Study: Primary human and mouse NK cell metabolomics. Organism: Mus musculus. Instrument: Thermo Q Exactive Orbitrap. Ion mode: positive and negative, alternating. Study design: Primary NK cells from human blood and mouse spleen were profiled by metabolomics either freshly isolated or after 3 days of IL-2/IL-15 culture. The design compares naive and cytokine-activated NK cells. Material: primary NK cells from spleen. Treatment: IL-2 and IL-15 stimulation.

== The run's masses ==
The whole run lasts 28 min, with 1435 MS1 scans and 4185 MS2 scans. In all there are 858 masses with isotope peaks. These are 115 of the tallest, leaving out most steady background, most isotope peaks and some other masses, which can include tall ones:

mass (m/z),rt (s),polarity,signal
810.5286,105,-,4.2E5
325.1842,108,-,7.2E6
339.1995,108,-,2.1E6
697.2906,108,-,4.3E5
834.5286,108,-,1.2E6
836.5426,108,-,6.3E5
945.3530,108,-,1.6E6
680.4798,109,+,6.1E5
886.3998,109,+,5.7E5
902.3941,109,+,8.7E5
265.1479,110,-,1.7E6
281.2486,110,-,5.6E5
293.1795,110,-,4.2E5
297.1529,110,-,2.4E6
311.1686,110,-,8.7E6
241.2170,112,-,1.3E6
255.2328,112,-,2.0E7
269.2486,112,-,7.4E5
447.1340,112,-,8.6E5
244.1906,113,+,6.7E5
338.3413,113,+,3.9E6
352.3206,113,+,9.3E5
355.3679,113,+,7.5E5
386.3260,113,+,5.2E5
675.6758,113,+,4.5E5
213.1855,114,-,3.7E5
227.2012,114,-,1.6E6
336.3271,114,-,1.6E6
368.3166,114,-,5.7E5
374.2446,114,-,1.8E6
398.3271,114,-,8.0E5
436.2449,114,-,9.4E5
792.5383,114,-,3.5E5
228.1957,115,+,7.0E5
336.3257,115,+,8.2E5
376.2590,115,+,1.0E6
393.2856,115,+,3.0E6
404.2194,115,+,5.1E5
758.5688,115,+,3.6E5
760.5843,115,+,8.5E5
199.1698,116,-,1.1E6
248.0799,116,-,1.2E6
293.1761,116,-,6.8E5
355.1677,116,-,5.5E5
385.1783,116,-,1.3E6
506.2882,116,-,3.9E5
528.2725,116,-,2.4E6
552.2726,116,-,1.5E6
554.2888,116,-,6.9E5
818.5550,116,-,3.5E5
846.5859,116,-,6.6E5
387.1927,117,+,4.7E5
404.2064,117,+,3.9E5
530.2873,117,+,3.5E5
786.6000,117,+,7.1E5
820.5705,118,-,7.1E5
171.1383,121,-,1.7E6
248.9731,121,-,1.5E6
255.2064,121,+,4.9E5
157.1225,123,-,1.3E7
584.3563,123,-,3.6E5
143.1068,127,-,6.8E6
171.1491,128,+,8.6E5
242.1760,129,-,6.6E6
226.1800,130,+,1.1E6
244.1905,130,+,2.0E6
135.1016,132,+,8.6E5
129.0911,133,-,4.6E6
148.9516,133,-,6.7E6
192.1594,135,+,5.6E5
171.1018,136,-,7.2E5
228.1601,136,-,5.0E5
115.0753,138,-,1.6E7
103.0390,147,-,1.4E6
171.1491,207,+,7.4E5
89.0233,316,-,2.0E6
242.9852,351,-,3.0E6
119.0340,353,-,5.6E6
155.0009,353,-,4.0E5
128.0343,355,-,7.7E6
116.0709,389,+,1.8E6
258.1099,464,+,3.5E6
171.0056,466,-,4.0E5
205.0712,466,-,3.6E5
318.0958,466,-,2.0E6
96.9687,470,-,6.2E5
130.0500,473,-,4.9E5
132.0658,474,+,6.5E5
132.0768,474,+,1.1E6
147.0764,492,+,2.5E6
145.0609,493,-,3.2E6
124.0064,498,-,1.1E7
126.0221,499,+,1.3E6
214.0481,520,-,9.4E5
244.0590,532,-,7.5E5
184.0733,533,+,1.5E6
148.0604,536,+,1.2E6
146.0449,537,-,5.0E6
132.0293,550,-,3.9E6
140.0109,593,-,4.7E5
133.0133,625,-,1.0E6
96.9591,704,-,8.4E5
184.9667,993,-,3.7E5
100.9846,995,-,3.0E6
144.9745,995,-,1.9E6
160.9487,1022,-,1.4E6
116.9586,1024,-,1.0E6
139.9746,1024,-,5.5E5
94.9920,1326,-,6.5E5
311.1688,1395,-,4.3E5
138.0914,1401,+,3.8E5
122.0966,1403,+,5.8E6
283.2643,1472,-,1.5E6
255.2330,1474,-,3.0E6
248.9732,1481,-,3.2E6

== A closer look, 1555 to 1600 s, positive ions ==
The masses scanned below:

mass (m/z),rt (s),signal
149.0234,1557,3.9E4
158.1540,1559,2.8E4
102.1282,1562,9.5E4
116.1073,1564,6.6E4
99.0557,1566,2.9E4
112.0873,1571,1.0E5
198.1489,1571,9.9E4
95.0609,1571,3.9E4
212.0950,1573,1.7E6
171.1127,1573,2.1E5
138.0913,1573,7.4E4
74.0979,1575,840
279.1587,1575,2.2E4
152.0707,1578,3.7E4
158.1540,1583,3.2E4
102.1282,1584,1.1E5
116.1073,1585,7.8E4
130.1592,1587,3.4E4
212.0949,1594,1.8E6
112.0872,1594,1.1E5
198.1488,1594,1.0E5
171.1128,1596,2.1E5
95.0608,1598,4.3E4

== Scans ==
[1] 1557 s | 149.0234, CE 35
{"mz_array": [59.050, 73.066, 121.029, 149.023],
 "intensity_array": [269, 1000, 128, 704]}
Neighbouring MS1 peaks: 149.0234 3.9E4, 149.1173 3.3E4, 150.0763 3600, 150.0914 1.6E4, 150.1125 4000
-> Best ion formula, uncertain: C8H5O3+. Some main peaks are unassigned, so the spectrum may be mixed. The spectrum may be mixed.

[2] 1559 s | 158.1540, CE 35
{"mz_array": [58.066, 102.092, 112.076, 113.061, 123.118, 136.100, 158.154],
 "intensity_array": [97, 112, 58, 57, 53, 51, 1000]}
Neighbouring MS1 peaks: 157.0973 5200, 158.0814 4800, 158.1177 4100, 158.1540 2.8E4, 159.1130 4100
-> Ion formula C9H20NO+; adduct and structure open. Estimated probability 0.97.
Peak assignments: 58.066 = C3H8N+ | 102.092 = C5H12NO+ | 123.118 = C9H15+ | 158.154 = precursor
Chance of each structure for C9H19NO [M+H]+: 2,2,6,6-Tetramethyl-4-piperidinol, CC1(C)CC(O)CC(C)(C)N1 (0.11) | 4-(tert-butylamino)pentan-2-one, CC(=O)CC(C)NC(C)(C)C (0.05) | not listed (0.84)

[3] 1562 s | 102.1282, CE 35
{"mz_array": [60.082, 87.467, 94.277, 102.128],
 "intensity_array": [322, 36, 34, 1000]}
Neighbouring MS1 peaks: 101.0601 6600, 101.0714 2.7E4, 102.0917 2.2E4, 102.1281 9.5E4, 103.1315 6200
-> Ion formula C6H16N+; adduct and structure open. Estimated probability 0.93. Likely class: Organonitrogen compounds. This scan alone may not settle the call.
Peak assignments: 60.082 = C3H10N+ | 102.128 = precursor

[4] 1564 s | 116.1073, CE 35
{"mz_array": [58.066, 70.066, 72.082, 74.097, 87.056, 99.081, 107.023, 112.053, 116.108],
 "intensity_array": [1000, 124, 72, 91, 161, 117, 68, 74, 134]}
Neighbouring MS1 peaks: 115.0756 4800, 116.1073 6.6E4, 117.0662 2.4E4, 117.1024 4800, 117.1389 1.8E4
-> Ion formula C6H14NO+; adduct and structure open. Estimated probability 1.00.
Peak assignments: 58.066 = C3H8N+ | 70.066 = C4H8N+ | 72.082 = C4H10N+ | 74.097 = C4H12N+ | 99.081 = C6H11O+ | 116.108 = precursor

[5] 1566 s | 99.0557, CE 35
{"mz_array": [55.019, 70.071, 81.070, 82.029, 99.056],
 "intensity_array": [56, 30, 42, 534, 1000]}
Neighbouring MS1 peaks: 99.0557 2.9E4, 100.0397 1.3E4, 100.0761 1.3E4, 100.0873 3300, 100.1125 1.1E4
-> Likely formula C4H6N2O ([M+H]+, ion C4H7N2O+). Estimated probability 0.83.
Peak assignments: 55.019 = C3H3O+ | 82.029 = C4H4NO+ | 99.056 = precursor
Chance of each structure for C4H6N2O [M+H]+: 3-methyl-1,2-oxazol-5-amine, Cc1cc(N)on1 (0.07) | 2-oxocyclopropane-1-carboximidamide, N=C(N)C1CC1=O (0.03) | not listed (0.90)

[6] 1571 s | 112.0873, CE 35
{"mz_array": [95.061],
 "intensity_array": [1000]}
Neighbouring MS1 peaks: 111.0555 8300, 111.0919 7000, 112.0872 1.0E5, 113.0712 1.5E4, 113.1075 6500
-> [M+H]+ of C5H9N3, probably Histamine, NCCc1c[nH]cn1. This scan alone may not settle the call. Estimated probability 0.90.
Peak assignments: 95.061 = C5H7N2+
Chance of each structure for C5H9N3 [M+H]+: Histamine, NCCc1c[nH]cn1 (0.90) | not listed (0.10)

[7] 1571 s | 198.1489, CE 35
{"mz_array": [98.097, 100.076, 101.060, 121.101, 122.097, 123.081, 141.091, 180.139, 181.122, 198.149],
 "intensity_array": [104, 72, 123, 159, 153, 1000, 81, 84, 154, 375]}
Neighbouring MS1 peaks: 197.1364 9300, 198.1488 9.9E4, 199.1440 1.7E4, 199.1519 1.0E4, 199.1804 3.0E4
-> Ion formula C11H20NO2+; adduct and structure open. Estimated probability 1.00.
Peak assignments: 98.097 = C6H12N+ | 100.076 = C5H10NO+ | 101.060 = C5H9O2+ | 121.101 = C9H13+ | 122.097 = C8H12N+ | 123.081 = C8H11O+ | 141.091 = C8H13O2+ | 180.139 = C11H18NO+ | 181.122 = C11H17O2+ | 198.149 = precursor

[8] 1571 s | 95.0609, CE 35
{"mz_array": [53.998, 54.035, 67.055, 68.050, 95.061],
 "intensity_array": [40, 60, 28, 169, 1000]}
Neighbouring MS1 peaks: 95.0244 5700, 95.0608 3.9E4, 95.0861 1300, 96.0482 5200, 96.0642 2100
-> Ion formula C5H7N2+; adduct and structure open. Estimated probability 1.00.
Peak assignments: 54.035 = C3H4N+ | 68.050 = C4H6N+ | 95.061 = precursor

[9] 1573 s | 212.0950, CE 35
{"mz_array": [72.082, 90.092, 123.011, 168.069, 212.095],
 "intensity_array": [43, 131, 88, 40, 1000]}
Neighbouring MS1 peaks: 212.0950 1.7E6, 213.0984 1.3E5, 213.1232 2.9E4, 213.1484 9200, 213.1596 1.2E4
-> Ion formula C7H18NO4S+; adduct and structure open. Estimated probability 1.00.
Peak assignments: 72.082 = C4H10N+ | 90.092 = C4H12NO+ | 123.011 = C3H7O3S+ | 168.069 = C5H14NO3S+ | 212.095 = precursor

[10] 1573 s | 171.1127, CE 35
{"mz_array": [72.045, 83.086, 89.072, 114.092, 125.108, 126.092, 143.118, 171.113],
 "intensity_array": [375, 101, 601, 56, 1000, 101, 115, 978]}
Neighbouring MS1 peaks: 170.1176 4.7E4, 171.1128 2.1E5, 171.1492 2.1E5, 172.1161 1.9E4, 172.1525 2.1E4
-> Ion formula C8H15N2O2+; adduct and structure open. Estimated probability 0.99.
Peak assignments: 72.045 = C3H6NO+ | 83.086 = C6H11+ | 89.072 = C3H9N2O+ | 114.092 = C6H12NO+ | 125.108 = C7H13N2+ | 126.092 = C7H12NO+ | 143.118 = C7H15N2O+ | 171.113 = precursor

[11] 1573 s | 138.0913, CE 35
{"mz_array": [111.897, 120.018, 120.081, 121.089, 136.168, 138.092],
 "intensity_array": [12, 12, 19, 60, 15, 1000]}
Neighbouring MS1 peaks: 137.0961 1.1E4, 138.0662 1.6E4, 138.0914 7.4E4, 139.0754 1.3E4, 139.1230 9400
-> Likely formula C8H11NO ([M+H]+, ion C8H12NO+). Estimated probability 0.88.
Peak assignments: 120.081 = C8H10N+ | 138.092 = precursor

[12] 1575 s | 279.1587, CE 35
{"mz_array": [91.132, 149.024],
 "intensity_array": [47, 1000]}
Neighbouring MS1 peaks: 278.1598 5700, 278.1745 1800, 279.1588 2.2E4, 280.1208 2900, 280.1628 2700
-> Likely formula C16H22O4 ([M+H]+, ion C16H23O4+). Estimated probability 0.71.
Peak assignments: 149.024 = C8H5O3+

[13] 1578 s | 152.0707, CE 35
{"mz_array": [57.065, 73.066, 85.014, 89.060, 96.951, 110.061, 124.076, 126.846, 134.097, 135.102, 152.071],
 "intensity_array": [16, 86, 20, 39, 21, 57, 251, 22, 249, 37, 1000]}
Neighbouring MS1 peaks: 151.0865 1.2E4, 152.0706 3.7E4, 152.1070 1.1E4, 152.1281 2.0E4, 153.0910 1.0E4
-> Ion formula C8H10NO2+; adduct and structure open. The spectrum may be mixed.

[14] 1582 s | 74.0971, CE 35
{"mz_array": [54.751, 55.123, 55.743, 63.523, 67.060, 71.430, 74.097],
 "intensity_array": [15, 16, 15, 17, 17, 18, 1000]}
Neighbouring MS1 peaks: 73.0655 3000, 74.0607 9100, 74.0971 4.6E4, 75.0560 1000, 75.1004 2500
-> Ion formula C4H12N+; adduct and structure open. Possibly formed in the source.

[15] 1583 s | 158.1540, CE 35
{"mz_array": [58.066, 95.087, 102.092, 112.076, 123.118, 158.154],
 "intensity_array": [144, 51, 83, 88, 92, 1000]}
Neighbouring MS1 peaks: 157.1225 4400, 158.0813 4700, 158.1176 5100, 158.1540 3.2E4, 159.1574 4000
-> Ion formula C9H20NO+; adduct and structure open. Estimated probability 0.98.
Peak assignments: 58.066 = C3H8N+ | 95.087 = C7H11+ | 102.092 = C5H12NO+ | 123.118 = C9H15+ | 158.154 = precursor
Chance of each structure for C9H19NO [M+H]+: 2,2,6,6-Tetramethyl-4-piperidinol, CC1(C)CC(O)CC(C)(C)N1 (0.13) | not listed (0.87)

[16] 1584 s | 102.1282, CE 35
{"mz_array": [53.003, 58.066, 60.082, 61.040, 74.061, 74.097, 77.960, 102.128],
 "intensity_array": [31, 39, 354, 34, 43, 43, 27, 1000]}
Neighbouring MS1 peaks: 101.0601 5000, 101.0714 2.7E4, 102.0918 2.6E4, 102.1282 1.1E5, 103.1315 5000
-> Ion formula C6H16N+; adduct and structure open. Estimated probability 1.00.
Peak assignments: 58.066 = C3H8N+ | 60.082 = C3H10N+ | 74.097 = C4H12N+ | 102.128 = precursor

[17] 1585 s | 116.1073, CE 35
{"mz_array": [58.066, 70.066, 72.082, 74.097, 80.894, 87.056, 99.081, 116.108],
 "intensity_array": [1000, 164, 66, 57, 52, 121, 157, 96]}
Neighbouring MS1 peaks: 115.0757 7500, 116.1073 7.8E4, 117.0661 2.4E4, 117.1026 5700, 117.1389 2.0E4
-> Ion formula C6H14NO+; adduct and structure open. Estimated probability 1.00.
Peak assignments: 58.066 = C3H8N+ | 70.066 = C4H8N+ | 72.082 = C4H10N+ | 74.097 = C4H12N+ | 99.081 = C6H11O+ | 116.108 = precursor

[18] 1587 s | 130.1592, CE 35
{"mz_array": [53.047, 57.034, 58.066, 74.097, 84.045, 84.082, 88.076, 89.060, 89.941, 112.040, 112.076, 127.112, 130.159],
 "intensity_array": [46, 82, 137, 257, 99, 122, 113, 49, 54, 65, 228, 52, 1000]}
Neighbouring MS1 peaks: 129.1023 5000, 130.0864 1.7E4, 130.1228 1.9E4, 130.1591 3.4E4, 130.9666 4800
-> Ion formula C8H20N+; adduct and structure open. The spectrum may be mixed.

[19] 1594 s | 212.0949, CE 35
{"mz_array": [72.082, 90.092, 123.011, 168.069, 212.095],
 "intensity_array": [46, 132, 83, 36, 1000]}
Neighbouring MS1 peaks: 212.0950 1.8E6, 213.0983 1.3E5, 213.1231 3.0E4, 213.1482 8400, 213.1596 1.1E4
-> Ion formula C7H18NO4S+; adduct and structure open. Estimated probability 1.00.
Peak assignments: 72.082 = C4H10N+ | 90.092 = C4H12NO+ | 123.011 = C3H7O3S+ | 168.069 = C5H14NO3S+ | 212.095 = precursor

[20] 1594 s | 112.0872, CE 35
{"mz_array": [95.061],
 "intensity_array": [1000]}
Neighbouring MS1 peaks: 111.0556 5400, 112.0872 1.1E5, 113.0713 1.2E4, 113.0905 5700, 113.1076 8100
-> [M+H]+ of C5H9N3: Histamine, NCCc1c[nH]cn1, or an isomer much like it. Estimated probability 0.93.
Peak assignments: 95.061 = C5H7N2+
Chance of each structure for C5H9N3 [M+H]+: Histamine, NCCc1c[nH]cn1 (0.48) | not listed (0.52)

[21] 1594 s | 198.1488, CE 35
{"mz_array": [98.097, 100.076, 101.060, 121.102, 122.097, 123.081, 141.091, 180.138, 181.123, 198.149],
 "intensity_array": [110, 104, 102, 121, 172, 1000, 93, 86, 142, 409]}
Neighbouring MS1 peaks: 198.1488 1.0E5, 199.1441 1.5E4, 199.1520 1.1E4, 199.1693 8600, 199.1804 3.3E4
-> Ion formula C11H20NO2+; adduct and structure open. Estimated probability 1.00.
Peak assignments: 98.097 = C6H12N+ | 100.076 = C5H10NO+ | 101.060 = C5H9O2+ | 121.102 = C9H13+ | 122.097 = C8H12N+ | 123.081 = C8H11O+ | 141.091 = C8H13O2+ | 180.138 = C11H18NO+ | 181.123 = C11H17O2+ | 198.149 = precursor

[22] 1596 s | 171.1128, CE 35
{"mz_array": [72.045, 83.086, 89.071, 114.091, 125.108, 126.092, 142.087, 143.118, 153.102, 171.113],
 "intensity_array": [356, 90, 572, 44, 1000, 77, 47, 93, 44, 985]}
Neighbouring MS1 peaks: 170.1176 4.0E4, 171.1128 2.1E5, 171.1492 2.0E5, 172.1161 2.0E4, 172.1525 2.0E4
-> Ion formula C8H15N2O2+; adduct and structure open. Estimated probability 0.99.
Peak assignments: 72.045 = C3H6NO+ | 83.086 = C6H11+ | 89.071 = C3H9N2O+ | 114.091 = C6H12NO+ | 125.108 = C7H13N2+ | 126.092 = C7H12NO+ | 142.087 = C7H12NO2+ | 143.118 = C7H15N2O+ | 153.102 = C8H13N2O+ | 171.113 = precursor

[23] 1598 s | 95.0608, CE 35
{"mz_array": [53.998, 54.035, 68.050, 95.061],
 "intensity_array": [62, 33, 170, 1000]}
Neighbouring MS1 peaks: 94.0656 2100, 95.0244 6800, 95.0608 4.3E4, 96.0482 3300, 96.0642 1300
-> Likely formula C5H6N2 ([M+H]+, ion C5H7N2+). Estimated probability 0.90.
Peak assignments: 54.035 = C3H4N+ | 68.050 = C4H6N+ | 95.061 = precursor
Chance of each structure for C5H6N2 [M+H]+: 2-methylpyrazine, Cc1cnccn1 (0.31) | not listed (0.69)

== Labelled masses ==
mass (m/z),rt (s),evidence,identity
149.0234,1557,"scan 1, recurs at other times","tentatively C8H5O3+ (the spectrum may be mixed) (perhaps background, or a peak's tail)"
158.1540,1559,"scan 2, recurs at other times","C9H20NO+ (perhaps background, or a peak's tail)"
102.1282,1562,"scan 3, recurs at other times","probably C6H16N+ (perhaps background, or a peak's tail)"
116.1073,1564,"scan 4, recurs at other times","C6H14NO+ (perhaps background, or a peak's tail)"
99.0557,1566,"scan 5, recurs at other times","probably C4H6N2O [M+H]+ (perhaps background, or a peak's tail)"
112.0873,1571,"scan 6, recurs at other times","likely Histamine, C5H9N3 [M+H]+ (perhaps background, or a peak's tail)"
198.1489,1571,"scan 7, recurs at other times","C11H20NO2+ (perhaps background, or a peak's tail)"
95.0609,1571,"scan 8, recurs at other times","C5H7N2+ (perhaps background, or a peak's tail)"
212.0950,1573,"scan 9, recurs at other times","C7H18NO4S+ (perhaps background, or a peak's tail)"
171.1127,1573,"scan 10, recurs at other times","C8H15N2O2+ (perhaps background, or a peak's tail)"
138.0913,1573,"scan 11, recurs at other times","probably C8H11NO [M+H]+ (perhaps background, or a peak's tail)"
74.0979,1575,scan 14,probably C4H12N+
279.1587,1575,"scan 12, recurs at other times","probably C16H22O4 [M+H]+ (perhaps background, or a peak's tail)"
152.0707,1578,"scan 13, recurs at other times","probably C8H10NO2+ (the spectrum may be mixed) (perhaps background, or a peak's tail)"
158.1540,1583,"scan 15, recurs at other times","C9H20NO+ (perhaps background, or a peak's tail)"
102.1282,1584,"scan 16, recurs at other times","C6H16N+ (perhaps background, or a peak's tail)"
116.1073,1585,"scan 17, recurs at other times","C6H14NO+ (perhaps background, or a peak's tail)"
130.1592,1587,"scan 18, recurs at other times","probably C8H20N+ (the spectrum may be mixed) (perhaps background, or a peak's tail)"
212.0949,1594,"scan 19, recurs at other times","C7H18NO4S+ (perhaps background, or a peak's tail)"
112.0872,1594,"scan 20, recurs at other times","Histamine or an isomer, C5H9N3 [M+H]+ (perhaps background, or a peak's tail)"
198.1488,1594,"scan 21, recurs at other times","C11H20NO2+ (perhaps background, or a peak's tail)"
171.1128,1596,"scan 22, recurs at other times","C8H15N2O2+ (perhaps background, or a peak's tail)"
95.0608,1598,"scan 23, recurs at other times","probably C5H6N2 [M+H]+ (perhaps background, or a peak's tail)"